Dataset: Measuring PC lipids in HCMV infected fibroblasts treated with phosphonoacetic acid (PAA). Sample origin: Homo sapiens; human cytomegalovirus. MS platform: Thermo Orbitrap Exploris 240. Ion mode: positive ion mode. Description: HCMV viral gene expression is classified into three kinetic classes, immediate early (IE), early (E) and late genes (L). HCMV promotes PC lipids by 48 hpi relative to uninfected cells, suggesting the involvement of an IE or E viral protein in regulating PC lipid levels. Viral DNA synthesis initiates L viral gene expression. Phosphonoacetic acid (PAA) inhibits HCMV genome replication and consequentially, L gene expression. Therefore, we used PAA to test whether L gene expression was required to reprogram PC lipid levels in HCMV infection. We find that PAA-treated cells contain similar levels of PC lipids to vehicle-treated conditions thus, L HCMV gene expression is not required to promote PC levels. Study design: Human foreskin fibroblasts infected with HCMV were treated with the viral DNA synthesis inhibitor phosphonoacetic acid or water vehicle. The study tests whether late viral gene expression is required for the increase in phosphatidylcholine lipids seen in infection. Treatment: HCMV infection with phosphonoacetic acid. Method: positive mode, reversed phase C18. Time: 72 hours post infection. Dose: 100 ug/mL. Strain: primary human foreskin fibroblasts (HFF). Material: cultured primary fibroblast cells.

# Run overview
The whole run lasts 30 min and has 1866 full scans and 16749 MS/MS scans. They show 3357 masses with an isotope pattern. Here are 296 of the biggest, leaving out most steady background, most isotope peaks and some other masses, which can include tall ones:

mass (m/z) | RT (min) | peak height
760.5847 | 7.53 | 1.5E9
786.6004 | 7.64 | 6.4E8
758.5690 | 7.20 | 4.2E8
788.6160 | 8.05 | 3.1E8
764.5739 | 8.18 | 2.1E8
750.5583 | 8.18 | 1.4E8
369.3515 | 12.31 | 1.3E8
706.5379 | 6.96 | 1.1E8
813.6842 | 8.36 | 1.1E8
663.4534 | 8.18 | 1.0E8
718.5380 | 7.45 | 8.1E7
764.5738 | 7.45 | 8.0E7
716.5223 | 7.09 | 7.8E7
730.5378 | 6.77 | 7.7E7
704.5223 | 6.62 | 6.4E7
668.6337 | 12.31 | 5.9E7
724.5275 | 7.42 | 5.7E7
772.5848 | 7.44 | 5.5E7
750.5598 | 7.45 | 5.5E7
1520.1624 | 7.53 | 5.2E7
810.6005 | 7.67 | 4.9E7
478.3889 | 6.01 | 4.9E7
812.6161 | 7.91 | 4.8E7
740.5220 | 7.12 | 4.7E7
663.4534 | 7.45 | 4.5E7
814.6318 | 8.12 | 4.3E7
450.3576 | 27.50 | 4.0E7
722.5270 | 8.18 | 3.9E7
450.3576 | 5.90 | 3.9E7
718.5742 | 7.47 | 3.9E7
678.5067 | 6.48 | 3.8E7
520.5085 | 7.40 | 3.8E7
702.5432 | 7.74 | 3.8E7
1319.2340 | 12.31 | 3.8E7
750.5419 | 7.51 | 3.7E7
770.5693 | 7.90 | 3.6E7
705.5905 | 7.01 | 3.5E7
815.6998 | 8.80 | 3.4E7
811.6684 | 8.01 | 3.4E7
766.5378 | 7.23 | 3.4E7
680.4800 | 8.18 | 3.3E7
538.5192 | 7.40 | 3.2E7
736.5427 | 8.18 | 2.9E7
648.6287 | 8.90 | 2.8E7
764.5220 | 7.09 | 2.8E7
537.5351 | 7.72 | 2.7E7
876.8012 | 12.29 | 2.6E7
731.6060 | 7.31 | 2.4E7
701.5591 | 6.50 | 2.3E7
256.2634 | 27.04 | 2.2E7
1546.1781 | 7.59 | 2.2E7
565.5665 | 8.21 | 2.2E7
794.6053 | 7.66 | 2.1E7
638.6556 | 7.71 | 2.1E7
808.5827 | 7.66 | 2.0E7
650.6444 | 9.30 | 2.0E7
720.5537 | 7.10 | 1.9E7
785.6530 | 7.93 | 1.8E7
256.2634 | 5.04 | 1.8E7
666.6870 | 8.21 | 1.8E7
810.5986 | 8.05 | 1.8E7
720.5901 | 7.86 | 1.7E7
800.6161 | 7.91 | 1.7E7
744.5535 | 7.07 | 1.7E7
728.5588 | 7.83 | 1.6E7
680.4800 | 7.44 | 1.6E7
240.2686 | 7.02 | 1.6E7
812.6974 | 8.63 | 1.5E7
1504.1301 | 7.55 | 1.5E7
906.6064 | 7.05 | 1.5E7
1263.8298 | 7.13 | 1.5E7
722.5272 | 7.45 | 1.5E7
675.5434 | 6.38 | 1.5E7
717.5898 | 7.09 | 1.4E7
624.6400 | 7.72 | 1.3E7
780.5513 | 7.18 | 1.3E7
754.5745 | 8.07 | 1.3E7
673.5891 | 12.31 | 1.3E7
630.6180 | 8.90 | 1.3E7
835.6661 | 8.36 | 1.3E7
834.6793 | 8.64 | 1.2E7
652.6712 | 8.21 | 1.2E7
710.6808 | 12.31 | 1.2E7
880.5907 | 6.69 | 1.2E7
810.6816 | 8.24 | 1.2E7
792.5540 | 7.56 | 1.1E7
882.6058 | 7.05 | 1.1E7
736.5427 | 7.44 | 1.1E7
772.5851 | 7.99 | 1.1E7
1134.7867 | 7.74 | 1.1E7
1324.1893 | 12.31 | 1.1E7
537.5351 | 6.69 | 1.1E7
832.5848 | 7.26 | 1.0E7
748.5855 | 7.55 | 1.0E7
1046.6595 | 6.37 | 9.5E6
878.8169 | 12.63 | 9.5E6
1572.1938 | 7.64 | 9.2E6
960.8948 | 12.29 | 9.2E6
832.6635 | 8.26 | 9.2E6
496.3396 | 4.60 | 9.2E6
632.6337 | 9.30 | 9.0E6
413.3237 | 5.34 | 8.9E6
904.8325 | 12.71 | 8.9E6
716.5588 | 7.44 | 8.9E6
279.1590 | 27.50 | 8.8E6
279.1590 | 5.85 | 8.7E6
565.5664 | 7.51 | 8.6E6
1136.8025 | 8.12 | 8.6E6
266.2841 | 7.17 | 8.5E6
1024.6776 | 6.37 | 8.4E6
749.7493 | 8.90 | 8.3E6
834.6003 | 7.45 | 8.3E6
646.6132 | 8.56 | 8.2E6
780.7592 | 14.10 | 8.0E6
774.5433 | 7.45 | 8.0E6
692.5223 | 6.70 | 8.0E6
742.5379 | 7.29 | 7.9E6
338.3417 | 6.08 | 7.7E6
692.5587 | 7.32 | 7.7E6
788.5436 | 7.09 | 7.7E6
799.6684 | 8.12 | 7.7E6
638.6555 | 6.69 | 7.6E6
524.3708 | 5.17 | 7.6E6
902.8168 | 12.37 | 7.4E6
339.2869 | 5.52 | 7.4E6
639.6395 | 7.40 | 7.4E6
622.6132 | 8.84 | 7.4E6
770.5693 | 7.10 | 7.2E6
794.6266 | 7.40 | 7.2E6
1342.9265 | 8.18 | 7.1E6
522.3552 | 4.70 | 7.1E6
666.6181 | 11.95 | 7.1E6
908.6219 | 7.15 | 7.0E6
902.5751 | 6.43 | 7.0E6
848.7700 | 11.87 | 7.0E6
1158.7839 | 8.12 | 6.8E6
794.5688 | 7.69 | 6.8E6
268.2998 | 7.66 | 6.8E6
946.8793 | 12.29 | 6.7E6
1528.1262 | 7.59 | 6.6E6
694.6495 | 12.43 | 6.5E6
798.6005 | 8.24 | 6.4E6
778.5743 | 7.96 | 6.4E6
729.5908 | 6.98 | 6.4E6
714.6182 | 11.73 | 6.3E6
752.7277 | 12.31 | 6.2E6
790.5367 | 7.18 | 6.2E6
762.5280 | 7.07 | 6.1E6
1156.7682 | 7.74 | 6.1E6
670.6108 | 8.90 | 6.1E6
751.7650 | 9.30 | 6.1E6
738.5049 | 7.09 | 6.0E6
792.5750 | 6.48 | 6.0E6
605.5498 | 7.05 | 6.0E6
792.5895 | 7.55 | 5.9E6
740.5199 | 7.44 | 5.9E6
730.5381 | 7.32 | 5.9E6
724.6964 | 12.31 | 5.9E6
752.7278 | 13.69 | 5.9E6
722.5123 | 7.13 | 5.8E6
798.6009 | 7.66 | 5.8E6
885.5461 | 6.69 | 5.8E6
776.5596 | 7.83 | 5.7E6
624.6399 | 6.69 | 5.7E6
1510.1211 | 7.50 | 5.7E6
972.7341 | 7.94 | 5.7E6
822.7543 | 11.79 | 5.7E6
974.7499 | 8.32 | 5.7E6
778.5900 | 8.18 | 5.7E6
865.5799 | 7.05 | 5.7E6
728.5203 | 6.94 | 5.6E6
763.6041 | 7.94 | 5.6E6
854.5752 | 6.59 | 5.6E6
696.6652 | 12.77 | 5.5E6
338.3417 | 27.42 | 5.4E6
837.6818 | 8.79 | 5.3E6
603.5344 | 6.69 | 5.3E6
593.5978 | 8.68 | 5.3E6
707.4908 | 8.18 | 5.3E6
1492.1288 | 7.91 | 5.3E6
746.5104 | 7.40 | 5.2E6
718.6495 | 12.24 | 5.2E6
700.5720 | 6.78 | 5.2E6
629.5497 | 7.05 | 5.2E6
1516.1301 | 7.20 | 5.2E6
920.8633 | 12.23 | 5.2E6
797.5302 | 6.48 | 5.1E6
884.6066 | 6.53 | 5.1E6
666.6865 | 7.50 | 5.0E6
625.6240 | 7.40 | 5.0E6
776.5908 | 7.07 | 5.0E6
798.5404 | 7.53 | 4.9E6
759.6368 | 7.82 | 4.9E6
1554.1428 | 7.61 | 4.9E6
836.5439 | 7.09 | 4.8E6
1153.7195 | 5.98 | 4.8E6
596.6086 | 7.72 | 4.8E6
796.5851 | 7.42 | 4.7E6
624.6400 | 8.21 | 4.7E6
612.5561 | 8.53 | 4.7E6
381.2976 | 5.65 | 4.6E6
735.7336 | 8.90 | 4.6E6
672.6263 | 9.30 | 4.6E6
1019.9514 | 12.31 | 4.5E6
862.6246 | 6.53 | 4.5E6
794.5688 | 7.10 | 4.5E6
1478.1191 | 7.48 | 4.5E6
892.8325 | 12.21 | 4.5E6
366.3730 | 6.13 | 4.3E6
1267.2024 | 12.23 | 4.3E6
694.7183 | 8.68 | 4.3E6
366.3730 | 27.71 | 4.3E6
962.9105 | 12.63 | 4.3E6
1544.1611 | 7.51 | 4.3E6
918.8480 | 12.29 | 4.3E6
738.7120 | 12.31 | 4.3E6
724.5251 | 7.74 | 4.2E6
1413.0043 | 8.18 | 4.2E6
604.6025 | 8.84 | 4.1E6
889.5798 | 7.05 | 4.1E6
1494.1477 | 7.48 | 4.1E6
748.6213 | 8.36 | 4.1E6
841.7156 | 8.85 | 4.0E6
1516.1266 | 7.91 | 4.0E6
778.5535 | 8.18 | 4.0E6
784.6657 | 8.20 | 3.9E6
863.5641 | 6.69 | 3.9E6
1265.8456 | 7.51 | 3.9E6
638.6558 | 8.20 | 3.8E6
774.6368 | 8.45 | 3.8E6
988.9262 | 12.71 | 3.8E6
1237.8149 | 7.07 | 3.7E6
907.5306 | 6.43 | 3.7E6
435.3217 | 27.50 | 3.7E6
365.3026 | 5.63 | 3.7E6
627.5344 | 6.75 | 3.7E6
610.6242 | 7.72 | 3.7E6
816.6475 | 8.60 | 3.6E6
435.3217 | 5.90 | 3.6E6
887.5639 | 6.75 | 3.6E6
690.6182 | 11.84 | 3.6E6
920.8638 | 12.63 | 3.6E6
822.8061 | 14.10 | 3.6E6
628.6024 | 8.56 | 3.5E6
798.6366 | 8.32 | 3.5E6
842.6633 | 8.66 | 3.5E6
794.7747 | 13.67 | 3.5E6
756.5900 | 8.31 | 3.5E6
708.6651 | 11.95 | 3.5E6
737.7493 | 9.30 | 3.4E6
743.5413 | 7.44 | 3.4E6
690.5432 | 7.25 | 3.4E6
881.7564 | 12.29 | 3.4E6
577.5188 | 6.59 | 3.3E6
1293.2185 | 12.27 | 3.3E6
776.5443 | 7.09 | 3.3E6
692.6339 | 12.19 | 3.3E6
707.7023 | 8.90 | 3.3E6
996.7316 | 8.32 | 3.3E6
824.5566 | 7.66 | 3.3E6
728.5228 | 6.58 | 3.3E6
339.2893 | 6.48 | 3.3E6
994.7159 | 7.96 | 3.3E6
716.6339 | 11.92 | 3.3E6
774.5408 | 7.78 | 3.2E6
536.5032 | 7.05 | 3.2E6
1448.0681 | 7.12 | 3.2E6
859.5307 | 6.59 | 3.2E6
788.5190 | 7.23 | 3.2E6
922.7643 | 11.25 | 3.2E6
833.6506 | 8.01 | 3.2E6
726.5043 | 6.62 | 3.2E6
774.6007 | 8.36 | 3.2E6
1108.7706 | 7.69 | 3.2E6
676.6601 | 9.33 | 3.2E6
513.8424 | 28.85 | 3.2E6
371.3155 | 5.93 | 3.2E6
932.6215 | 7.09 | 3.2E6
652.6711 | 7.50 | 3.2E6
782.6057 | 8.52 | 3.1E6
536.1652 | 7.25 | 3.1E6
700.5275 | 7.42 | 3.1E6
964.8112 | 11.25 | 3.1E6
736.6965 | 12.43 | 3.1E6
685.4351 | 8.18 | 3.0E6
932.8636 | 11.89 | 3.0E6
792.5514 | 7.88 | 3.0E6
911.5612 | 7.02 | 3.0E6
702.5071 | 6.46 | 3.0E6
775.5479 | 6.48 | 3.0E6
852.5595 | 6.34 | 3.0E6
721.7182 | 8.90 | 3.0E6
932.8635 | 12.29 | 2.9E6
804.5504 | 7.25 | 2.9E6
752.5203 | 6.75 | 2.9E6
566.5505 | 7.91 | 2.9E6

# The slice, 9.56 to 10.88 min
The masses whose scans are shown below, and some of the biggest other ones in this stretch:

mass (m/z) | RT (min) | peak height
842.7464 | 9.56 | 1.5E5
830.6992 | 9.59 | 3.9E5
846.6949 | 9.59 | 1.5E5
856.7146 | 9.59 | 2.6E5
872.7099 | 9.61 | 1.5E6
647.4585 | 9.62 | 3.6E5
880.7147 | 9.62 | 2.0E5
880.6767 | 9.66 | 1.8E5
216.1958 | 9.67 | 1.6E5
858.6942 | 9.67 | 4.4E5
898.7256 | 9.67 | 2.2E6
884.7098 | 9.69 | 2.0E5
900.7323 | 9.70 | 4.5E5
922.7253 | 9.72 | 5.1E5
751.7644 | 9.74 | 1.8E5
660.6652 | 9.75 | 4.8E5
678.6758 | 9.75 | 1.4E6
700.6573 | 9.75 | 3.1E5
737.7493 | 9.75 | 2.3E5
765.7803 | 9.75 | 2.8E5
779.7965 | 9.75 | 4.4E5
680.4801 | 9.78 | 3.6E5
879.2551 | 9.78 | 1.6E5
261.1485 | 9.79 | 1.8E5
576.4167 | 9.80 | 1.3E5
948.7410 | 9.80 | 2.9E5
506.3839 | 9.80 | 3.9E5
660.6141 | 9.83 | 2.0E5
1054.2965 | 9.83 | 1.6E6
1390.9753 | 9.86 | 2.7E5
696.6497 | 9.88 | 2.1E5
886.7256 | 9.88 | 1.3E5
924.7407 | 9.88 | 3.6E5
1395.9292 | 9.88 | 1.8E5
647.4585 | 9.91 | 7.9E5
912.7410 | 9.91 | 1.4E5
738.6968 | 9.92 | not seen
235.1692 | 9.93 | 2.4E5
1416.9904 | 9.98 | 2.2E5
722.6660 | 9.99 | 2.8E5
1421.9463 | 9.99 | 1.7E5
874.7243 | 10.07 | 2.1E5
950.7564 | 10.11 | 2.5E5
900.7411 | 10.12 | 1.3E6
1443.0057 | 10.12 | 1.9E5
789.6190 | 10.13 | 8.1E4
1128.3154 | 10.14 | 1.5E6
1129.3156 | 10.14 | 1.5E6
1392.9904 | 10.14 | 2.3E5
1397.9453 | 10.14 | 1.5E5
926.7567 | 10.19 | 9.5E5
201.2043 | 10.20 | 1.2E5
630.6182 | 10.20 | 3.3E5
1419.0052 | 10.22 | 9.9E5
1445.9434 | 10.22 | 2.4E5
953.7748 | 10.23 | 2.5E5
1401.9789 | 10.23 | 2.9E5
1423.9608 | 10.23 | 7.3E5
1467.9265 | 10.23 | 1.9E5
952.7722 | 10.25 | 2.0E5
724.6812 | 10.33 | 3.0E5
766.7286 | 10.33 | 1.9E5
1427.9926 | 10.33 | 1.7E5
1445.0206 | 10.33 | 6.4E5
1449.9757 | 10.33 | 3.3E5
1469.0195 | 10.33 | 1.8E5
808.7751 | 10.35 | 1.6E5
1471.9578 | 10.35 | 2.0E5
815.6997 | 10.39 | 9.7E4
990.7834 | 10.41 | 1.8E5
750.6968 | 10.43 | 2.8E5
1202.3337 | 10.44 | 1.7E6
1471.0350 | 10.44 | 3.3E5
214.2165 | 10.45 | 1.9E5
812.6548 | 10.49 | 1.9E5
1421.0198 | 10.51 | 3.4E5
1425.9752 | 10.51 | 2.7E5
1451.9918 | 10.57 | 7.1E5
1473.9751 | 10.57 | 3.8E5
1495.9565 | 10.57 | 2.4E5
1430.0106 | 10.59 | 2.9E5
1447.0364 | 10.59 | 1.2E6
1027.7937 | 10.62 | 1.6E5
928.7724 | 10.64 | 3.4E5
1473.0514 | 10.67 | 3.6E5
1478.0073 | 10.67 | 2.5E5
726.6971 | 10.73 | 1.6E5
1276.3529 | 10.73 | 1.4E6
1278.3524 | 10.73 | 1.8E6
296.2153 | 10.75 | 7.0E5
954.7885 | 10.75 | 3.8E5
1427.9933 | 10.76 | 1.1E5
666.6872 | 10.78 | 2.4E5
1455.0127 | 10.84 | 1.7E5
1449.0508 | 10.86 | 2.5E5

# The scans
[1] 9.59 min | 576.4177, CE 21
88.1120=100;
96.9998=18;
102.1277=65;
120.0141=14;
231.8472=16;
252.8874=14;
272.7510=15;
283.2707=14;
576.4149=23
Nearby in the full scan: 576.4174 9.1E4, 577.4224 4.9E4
Candidate ion formulas, none certain: C34H59NO4P+ 0.26. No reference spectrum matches.

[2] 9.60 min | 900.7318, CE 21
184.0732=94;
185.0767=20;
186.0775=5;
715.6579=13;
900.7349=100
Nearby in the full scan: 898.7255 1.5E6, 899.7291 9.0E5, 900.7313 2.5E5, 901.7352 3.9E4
Probably PC 44:2, C52H100NO8P, as [M+H]+. What was isolated is the M+2 isotope of that ion.

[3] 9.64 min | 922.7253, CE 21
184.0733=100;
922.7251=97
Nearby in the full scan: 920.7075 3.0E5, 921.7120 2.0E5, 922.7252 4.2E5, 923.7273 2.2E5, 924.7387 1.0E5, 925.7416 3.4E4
Lipid PC 46:4 (C54H100NO8P, [M+H]+); chains and positions are not fixed.
Fragment ions:
184.0733: C5H15NO4P+
922.7251: precursor

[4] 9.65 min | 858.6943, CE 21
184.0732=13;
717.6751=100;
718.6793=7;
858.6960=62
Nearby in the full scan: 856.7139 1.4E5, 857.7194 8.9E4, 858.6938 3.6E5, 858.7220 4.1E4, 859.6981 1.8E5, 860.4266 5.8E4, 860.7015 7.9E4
The ion is C49H97NO8P+.
Fragment ions:
184.0732: C5H15NO4P+
717.6751: C47H89O4+
858.6960: precursor

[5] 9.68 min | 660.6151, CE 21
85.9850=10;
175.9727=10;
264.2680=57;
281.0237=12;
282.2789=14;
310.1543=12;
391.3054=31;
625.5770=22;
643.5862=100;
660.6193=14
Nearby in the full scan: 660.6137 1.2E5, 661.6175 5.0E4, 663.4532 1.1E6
Reads as inorganic or metal-containing ion. This scan alone may not settle the call.

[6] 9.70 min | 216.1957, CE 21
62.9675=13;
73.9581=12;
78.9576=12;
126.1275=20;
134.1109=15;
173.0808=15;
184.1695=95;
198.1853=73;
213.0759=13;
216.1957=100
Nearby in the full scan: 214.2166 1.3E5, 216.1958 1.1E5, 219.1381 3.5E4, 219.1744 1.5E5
Ion formula probably C12H26NO2+. This spectrum alone may not be enough to confirm it.
Fragment ions:
126.1275: C8H16N+ (C4H10O2 lost)
184.1695: C11H22NO+ (CH4O lost)
198.1853: C12H24NO+ (H2O lost)
216.1957: precursor

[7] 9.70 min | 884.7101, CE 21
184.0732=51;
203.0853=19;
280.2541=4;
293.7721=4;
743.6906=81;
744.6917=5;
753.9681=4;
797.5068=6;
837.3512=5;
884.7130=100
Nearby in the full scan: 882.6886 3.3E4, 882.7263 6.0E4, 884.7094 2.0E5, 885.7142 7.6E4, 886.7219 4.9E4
Precursor ion composition C51H99NO8P+; no structure assigned.
Fragment ions:
184.0732: C5H15NO4P+
203.0853: C16H11+
743.6906: C49H91O4+
884.7130: precursor

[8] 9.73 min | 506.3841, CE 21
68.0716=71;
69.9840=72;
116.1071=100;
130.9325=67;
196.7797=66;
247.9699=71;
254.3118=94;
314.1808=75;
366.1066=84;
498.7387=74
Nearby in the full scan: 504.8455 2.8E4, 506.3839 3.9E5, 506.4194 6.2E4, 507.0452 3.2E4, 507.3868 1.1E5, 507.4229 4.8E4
Ion formula probably C30H52NO5+. Much of the strong signal is not assigned to this ion.

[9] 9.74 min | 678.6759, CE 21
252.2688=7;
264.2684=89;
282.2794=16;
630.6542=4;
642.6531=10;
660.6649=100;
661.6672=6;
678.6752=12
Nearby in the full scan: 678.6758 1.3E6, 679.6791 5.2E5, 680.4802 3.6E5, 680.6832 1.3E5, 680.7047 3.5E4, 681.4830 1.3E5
[M+H]+ of Cer 18:1;O2/26:0, C44H87NO3 (rule-based lipid annotation).
Fragment ions:
252.2688: C17H34N+
264.2684: C18H34N+
282.2794: C18H36NO+
630.6542: C43H84NO+ (CH4O2 lost)
642.6531: C44H84NO+ (2 H2O lost)
660.6649: C44H86NO2+ (H2O lost)
678.6752: precursor

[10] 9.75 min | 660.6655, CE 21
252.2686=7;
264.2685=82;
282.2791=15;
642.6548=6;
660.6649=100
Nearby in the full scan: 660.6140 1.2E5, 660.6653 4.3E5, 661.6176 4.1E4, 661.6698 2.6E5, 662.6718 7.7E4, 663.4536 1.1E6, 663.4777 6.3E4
Appears at about the same time as scan 9, and together they fit one molecule, C44H87NO3, as [M+H]+ there and [M+H-H2O]+ here. That would make the ion C44H86NO2+.
Fragment ions:
252.2686: C17H34N+
264.2685: C18H34N+
282.2791: C18H36NO+
642.6548: C44H84NO+ (H2O lost)
660.6649: precursor

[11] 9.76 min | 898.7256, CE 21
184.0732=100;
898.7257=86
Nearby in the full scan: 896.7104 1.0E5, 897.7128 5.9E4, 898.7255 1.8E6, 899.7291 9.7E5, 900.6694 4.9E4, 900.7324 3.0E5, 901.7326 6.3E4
Probably PC 44:2, C52H100NO8P, as [M+H]+. This scan alone may not settle the call.
Fragment ions:
184.0732: C5H15NO4P+
898.7257: precursor

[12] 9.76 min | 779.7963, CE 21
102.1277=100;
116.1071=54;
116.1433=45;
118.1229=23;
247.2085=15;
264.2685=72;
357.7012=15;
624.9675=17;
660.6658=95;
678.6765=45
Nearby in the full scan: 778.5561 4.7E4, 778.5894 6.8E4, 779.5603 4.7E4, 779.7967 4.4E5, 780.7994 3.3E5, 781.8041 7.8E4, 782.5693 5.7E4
Formula: undetermined. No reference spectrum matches.

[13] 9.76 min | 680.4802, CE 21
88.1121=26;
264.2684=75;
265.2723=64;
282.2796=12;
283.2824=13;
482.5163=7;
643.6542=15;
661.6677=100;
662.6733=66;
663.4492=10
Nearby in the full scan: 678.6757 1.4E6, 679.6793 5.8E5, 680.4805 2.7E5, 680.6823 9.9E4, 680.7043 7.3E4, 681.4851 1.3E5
The ion is C42H67NO4P+. This ion alone may not settle the call. Much of the strong signal is not assigned to this ion.

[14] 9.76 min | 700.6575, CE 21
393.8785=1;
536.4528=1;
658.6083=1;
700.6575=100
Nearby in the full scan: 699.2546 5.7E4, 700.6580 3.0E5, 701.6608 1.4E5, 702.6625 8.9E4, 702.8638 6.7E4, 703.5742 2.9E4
Appears at about the same time as scan 9, and together they fit one molecule, C44H87NO3, as [M+H]+ there and [M+Na]+ here. So this ion is probably C44H87NNaO3+.

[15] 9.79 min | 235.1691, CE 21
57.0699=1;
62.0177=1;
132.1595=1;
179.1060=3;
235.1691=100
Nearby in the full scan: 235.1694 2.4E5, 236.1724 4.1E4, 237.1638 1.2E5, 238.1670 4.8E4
C15H23O2+; most likely C15H22O2 as [M+H]+. No structure assigned.
Candidates for C15H22O2 [M+H]+, with the chance of each:
3,5-Di-tert-butylsalicylaldehyde, CC(C)(C)c1cc(C=O)c(O)c(C(C)(C)C)c1: 0.13
3,5-Ditert-butyl-4-hydroxybenzaldehyde, CC(C)(C)c1cc(C=O)cc(C(C)(C)C)c1O: 0.06
not listed: 0.81
Fragment ions:
57.0699: C4H9+
179.1060: C11H15O2+ (C4H8 lost)
235.1691: precursor

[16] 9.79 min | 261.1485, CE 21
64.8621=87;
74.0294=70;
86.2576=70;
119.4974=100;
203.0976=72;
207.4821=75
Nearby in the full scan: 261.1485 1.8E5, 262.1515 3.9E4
Ion formula probably C16H21O3+. This scan alone may not settle the call.

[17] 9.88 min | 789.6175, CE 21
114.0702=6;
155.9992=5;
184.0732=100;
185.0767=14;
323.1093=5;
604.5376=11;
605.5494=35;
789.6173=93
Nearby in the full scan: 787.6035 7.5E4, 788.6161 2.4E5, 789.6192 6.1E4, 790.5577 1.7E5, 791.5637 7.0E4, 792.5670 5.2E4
Probably PC 36:1, C44H86NO8P, as [M+H]+. What was isolated is the M+1 isotope of that ion.

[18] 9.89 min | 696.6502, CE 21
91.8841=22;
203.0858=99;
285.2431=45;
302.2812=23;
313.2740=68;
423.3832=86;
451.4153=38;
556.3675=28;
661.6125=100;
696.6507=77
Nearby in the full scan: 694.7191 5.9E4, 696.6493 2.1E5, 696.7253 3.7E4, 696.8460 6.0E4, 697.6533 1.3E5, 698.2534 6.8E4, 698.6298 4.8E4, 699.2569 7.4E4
Level 3: DG 40:1 | C43H82O5 | [M+NH4]+.
Fragment ions:
285.2431: C17H33O3+
313.2740: C19H37O3+
423.3832: C27H51O3+
451.4153: C29H55O3+
661.6125: C43H81O4+ (H2O + NH3 lost)
696.6507: precursor

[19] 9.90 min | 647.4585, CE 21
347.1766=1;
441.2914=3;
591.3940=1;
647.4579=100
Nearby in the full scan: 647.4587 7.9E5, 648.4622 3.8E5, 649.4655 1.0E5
C42H64O3P+; most likely C42H63O3P as [M+H]+. No structure assigned. Likely class: Benzene and substituted derivatives.
Candidates for C42H63O3P [M+H]+, with the chance of each:
Irgafos 168, CC(C)(C)c1ccc(OP(Oc2ccc(C(C)(C)C)cc2C(C)(C)C)Oc2ccc(C(C)(C)C)cc2C(C)(C)C)c(C(C)(C)C)c1: 0.44
tris(3,5-ditert-butylphenyl) phosphite, CC(C)(C)c1cc(OP(Oc2cc(C(C)(C)C)cc(C(C)(C)C)c2)Oc2cc(C(C)(C)C)cc(C(C)(C)C)c2)cc(C(C)(C)C)c1: 0.03
not listed: 0.53
Fragment ions:
347.1766: C20H28O3P+
647.4579: precursor

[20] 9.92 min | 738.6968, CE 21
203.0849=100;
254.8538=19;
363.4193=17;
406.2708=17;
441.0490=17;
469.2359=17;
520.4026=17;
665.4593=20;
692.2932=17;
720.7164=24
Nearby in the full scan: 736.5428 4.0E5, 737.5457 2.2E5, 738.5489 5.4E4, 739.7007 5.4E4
Ion formula probably C46H92NO5+.

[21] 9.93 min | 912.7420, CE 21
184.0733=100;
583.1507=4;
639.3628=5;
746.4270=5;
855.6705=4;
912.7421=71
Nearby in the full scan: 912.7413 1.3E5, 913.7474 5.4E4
The ion is best explained as C53H103NO8P+.
Fragment ions:
184.0733: C5H15NO4P+
912.7421: precursor

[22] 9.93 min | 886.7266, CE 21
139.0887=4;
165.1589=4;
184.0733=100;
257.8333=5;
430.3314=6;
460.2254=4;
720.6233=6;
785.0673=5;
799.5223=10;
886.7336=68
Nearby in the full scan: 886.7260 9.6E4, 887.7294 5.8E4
Fragments are those of a phosphatidylcholine. Mass fits PC 43:1, C51H100NO8P, as [M+H]+.
Fragment ions:
184.0733: C5H15NO4P+
430.3314: C27H44NO3+
886.7336: precursor

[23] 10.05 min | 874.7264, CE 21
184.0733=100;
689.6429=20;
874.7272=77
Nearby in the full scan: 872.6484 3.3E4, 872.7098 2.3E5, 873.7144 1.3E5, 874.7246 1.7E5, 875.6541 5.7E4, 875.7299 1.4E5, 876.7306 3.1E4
phosphatidylcholine; PC 42:0; C50H100NO8P; [M+H]+. Only the total of carbons and double bonds is known.
Fragment ions:
184.0733: C5H15NO4P+
689.6429: C45H85O4+
874.7272: precursor

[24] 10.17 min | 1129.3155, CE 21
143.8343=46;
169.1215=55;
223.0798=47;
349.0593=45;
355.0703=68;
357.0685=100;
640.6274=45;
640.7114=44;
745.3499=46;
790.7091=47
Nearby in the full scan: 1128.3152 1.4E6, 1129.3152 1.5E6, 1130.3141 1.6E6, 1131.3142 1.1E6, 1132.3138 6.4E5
Reads as siloxane background ion. This scan alone may not settle the call.

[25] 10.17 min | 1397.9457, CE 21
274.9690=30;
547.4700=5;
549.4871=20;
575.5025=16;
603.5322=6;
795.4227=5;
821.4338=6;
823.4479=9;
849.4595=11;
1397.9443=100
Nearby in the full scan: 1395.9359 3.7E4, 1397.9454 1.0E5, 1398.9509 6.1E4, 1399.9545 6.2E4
A weak lead: CL 66:3, C75H140O17P2, [M+Na]+.

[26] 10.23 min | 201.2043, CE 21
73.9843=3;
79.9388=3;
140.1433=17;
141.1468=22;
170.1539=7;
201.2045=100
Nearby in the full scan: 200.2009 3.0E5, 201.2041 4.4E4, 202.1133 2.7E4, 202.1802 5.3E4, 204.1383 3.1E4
The ion is C12H26NO+. What was isolated is the M+1 isotope of that ion.

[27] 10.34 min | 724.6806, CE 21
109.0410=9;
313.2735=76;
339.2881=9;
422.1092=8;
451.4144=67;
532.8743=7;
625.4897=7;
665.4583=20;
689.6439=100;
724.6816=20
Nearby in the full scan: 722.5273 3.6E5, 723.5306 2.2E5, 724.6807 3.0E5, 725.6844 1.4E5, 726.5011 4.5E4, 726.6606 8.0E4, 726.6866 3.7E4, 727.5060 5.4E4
diacylglycerol; DG 16:0_26:1; C45H86O5; [M+NH4]+.
Fragment ions:
313.2735: C19H37O3+
451.4144: C29H55O3+
689.6439: C45H85O4+ (H2O + NH3 lost)
724.6816: precursor

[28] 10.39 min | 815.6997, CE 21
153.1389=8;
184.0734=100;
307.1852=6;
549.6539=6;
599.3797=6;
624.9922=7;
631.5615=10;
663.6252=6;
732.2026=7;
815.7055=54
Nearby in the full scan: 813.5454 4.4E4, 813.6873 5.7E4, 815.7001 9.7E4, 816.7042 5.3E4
[M+H]+ of SM 42:1;O2, C47H95N2O6P (rule-based lipid annotation).
Fragment ions:
153.1389: C9H17N2+
184.0734: C5H15NO4P+
815.7055: precursor

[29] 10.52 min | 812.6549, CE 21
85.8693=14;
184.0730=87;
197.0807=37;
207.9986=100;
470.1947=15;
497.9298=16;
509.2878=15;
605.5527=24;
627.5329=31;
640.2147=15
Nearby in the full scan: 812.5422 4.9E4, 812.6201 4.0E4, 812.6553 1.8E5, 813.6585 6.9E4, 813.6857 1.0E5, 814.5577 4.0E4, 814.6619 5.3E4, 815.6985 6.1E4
Precursor ion composition C47H91NO7P+; no structure assigned.
Fragment ions:
184.0730: C5H15NO4P+
197.0807: C10H13O4+

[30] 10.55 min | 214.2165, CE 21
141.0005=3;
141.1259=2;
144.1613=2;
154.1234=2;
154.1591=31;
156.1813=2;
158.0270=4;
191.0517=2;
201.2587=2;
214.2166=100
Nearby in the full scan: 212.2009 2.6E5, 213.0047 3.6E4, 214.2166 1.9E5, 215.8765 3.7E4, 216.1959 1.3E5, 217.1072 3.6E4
The ion is C13H28NO+. This scan alone may not settle the call.
Fragment ions:
154.1591: C10H20N+ (C3H8O lost)
214.2166: precursor

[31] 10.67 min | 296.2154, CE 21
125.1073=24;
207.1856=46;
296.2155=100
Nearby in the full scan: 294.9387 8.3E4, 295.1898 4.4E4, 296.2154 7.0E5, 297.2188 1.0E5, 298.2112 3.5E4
Best formula C16H29N3S as [M+H]+; not identified further.
Fragment ions:
125.1073: C7H13N2+
207.1856: C13H23N2+ (C3H7NS lost)
296.2155: precursor

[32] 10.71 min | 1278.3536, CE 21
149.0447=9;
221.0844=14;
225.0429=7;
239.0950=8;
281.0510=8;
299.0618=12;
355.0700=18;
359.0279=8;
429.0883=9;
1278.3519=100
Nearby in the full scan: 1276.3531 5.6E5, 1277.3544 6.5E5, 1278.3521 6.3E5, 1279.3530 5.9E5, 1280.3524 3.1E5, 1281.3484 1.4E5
Formula: undetermined. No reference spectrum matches.

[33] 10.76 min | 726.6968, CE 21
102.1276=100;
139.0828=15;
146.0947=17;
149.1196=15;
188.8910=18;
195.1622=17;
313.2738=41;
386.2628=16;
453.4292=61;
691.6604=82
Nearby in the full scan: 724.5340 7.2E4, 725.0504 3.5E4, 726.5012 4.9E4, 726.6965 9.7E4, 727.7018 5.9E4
The ion is C45H92NO5+.
Fragment ions:
313.2738: C19H37O3+
453.4292: C29H57O3+
691.6604: C45H87O4+ (H2O + NH3 lost)

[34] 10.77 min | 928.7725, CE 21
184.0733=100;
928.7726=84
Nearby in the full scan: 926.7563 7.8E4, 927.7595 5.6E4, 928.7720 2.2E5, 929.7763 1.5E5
Probably PC 46:1, C54H106NO8P, as [M+H]+.
Fragment ions:
184.0733: C5H15NO4P+
928.7726: precursor

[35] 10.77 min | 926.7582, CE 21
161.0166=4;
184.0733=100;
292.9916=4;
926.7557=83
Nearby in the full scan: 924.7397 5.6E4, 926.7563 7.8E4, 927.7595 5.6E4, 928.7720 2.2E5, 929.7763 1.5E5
Ion formula probably C54H105NO8P+. This scan alone may not settle the call.
Fragment ions:
184.0733: C5H15NO4P+
926.7557: precursor

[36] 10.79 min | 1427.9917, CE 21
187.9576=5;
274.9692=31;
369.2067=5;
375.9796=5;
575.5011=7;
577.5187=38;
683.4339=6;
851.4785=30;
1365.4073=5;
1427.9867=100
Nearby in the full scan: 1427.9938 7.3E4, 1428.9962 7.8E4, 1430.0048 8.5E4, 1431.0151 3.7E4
Ion formula probably C77H146NaO17P2+. This ion alone may not settle the call.

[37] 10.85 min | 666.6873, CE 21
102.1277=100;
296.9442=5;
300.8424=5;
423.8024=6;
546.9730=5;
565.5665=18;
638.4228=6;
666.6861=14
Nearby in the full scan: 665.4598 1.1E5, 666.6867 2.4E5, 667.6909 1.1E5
Candidate ion formulas, none certain: C42H88N3O2+ 0.20. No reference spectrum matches.

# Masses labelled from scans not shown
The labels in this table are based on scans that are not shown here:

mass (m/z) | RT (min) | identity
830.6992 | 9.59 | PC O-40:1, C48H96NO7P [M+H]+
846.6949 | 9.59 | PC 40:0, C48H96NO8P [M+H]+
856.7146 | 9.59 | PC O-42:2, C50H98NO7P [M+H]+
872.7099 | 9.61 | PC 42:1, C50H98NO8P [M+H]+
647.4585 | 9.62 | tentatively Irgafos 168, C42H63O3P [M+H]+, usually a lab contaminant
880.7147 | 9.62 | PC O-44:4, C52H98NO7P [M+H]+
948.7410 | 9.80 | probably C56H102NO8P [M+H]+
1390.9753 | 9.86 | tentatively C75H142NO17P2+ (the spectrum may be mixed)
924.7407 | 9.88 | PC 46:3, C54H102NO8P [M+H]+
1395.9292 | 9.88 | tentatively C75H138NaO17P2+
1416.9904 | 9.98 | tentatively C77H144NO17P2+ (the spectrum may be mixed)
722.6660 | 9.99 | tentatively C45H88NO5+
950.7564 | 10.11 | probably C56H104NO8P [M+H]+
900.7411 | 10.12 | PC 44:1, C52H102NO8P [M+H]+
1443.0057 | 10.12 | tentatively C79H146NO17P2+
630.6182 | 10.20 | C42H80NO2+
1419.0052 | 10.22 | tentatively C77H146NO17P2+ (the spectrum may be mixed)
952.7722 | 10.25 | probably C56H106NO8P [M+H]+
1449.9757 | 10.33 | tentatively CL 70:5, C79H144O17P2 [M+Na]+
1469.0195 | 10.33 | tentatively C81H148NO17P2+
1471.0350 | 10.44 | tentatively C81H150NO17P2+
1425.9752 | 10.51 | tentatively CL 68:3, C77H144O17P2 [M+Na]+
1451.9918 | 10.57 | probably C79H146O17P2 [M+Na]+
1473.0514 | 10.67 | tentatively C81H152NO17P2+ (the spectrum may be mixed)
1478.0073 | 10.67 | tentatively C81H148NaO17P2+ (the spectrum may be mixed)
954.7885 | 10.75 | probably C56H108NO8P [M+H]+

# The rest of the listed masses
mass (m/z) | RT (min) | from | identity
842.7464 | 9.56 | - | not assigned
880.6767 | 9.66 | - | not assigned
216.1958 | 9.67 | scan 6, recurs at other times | tentatively C12H26NO2+ (perhaps background, or a peak's tail)
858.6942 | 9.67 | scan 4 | C49H97NO8P+
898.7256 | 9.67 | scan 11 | likely PC 44:2, C52H100NO8P [M+H]+
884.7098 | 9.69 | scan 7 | C51H99NO8P+
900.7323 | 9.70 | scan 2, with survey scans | probably an isotope peak of 898.7256
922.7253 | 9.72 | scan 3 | PC 46:4, C54H100NO8P [M+H]+
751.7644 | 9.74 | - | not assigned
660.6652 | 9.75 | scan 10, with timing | probably [M+H-H2O]+ of the molecule that gives 678.6758 (Cer 18:1;O2/26:0)
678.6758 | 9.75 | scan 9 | Cer 18:1;O2/26:0, C44H87NO3 [M+H]+
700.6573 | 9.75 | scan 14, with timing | probably [M+Na]+ of the molecule that gives 678.6758 (Cer 18:1;O2/26:0)
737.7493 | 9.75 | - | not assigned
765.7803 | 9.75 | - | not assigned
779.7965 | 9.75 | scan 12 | not assigned
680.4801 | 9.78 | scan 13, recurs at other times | probably C42H67NO4P+ (the spectrum may be mixed) (perhaps background, or a peak's tail)
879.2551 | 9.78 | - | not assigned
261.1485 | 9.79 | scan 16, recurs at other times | tentatively C16H21O3+ (perhaps background, or a peak's tail)
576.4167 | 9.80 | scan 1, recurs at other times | not assigned (perhaps background, or a peak's tail)
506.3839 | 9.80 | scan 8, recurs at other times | tentatively C30H52NO5+ (the spectrum may be mixed) (perhaps background, or a peak's tail)
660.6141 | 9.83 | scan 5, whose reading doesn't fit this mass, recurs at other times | not assigned (perhaps background, or a peak's tail)
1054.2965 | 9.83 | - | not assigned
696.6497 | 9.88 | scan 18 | DG 40:1, C43H82O5 [M+NH4]+
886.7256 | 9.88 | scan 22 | PC 43:1, C51H100NO8P [M+H]+
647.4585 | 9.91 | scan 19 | probably C42H63O3P [M+H]+
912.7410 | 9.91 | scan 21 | C53H103NO8P+
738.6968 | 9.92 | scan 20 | tentatively C46H92NO5+ (not in the survey scan, so doubtful)
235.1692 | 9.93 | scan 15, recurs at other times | probably C15H22O2 [M+H]+ (perhaps background, or a peak's tail)
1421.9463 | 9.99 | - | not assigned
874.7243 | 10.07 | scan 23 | PC 42:0, C50H100NO8P [M+H]+
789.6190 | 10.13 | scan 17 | perhaps an isotope peak of C44H87NO8P+
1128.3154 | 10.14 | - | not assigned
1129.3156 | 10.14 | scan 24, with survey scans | probably an isotope peak of 1128.3154
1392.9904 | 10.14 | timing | probably [M+NH4]+ of the molecule that gives 1397.9453 (tentatively CL 66:3)
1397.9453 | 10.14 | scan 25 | tentatively CL 66:3, C75H140O17P2 [M+Na]+
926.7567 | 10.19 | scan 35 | tentatively C54H105NO8P+
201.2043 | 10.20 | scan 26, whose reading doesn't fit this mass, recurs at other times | not assigned (perhaps background, or a peak's tail)
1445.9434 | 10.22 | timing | probably [M+2Na-H]+ of the molecule that gives 1419.0052 (tentatively C77H142O17P2)
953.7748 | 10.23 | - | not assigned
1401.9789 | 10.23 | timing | probably [M+H]+ of the molecule that gives 1419.0052 (tentatively C77H142O17P2)
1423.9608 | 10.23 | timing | probably [M+Na]+ of the molecule that gives 1419.0052 (tentatively C77H142O17P2)
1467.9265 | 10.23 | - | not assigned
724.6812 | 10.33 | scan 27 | DG 16:0_26:1, C45H86O5 [M+NH4]+
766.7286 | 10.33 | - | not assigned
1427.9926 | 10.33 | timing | probably [M+H]+ of the molecule that gives 1449.9757 (tentatively CL 70:5)
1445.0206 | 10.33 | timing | probably [M+NH4]+ of the molecule that gives 1449.9757 (tentatively CL 70:5)
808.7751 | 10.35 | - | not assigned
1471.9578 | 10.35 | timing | probably [M+2Na-H]+ of the molecule that gives 1449.9757 (tentatively CL 70:5)
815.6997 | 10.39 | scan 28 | SM 42:1;O2, C47H95N2O6P [M+H]+
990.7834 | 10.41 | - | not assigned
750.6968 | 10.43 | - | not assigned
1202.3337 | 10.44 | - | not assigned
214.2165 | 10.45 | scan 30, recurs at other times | probably C13H28NO+ (perhaps background, or a peak's tail)
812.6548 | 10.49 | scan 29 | C47H91NO7P+
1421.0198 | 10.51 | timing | probably [M+NH4]+ of the molecule that gives 1425.9752 (tentatively CL 68:3)
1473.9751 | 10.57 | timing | probably [M+2Na-H]+ of the molecule that gives 1451.9918 (C79H146O17P2)
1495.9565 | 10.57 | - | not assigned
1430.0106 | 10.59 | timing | probably [M+H]+ of the molecule that gives 1451.9918 (C79H146O17P2)
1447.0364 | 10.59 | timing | probably [M+NH4]+ of the molecule that gives 1451.9918 (C79H146O17P2)
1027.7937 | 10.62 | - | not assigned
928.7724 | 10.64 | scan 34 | likely PC 46:1, C54H106NO8P [M+H]+
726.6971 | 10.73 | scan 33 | C45H92NO5+
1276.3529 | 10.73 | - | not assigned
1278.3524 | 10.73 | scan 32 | not assigned
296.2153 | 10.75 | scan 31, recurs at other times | probably C16H29N3S [M+H]+ (perhaps background, or a peak's tail)
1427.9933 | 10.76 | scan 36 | tentatively C77H146NaO17P2+
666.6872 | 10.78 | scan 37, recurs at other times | not assigned (perhaps background, or a peak's tail)
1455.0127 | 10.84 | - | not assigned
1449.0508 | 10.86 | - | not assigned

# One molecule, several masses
- At 9.75 min, 3 masses probably come from one molecule, Cer 18:1;O2/26:0 (C44H87NO3): 678.6758 [M+H]+, 700.6573 [M+Na]+ and 660.6652 [M+H-H2O]+.
- At 10.14 min, 2 masses probably come from one molecule, tentatively CL 66:3 (C75H140O17P2): 1397.9453 [M+Na]+ and 1392.9904 [M+NH4]+.
- At 10.22 min, 4 masses probably come from one molecule, C77H142O17P2: 1419.0052 [M+NH4]+, 1401.9789 [M+H]+, 1423.9608 [M+Na]+ and 1445.9434 [M+2Na-H]+.
- At 10.33 min, 4 masses probably come from one molecule, tentatively CL 70:5 (C79H144O17P2): 1449.9757 [M+Na]+, 1427.9926 [M+H]+, 1445.0206 [M+NH4]+ and 1471.9578 [M+2Na-H]+.
- At 10.51 min, 2 masses probably come from one molecule, tentatively CL 68:3 (C77H144O17P2): 1425.9752 [M+Na]+ and 1421.0198 [M+NH4]+.
- At 10.57 min, 4 masses probably come from one molecule, C79H146O17P2: 1451.9918 [M+Na]+, 1430.0106 [M+H]+, 1447.0364 [M+NH4]+ and 1473.9751 [M+2Na-H]+.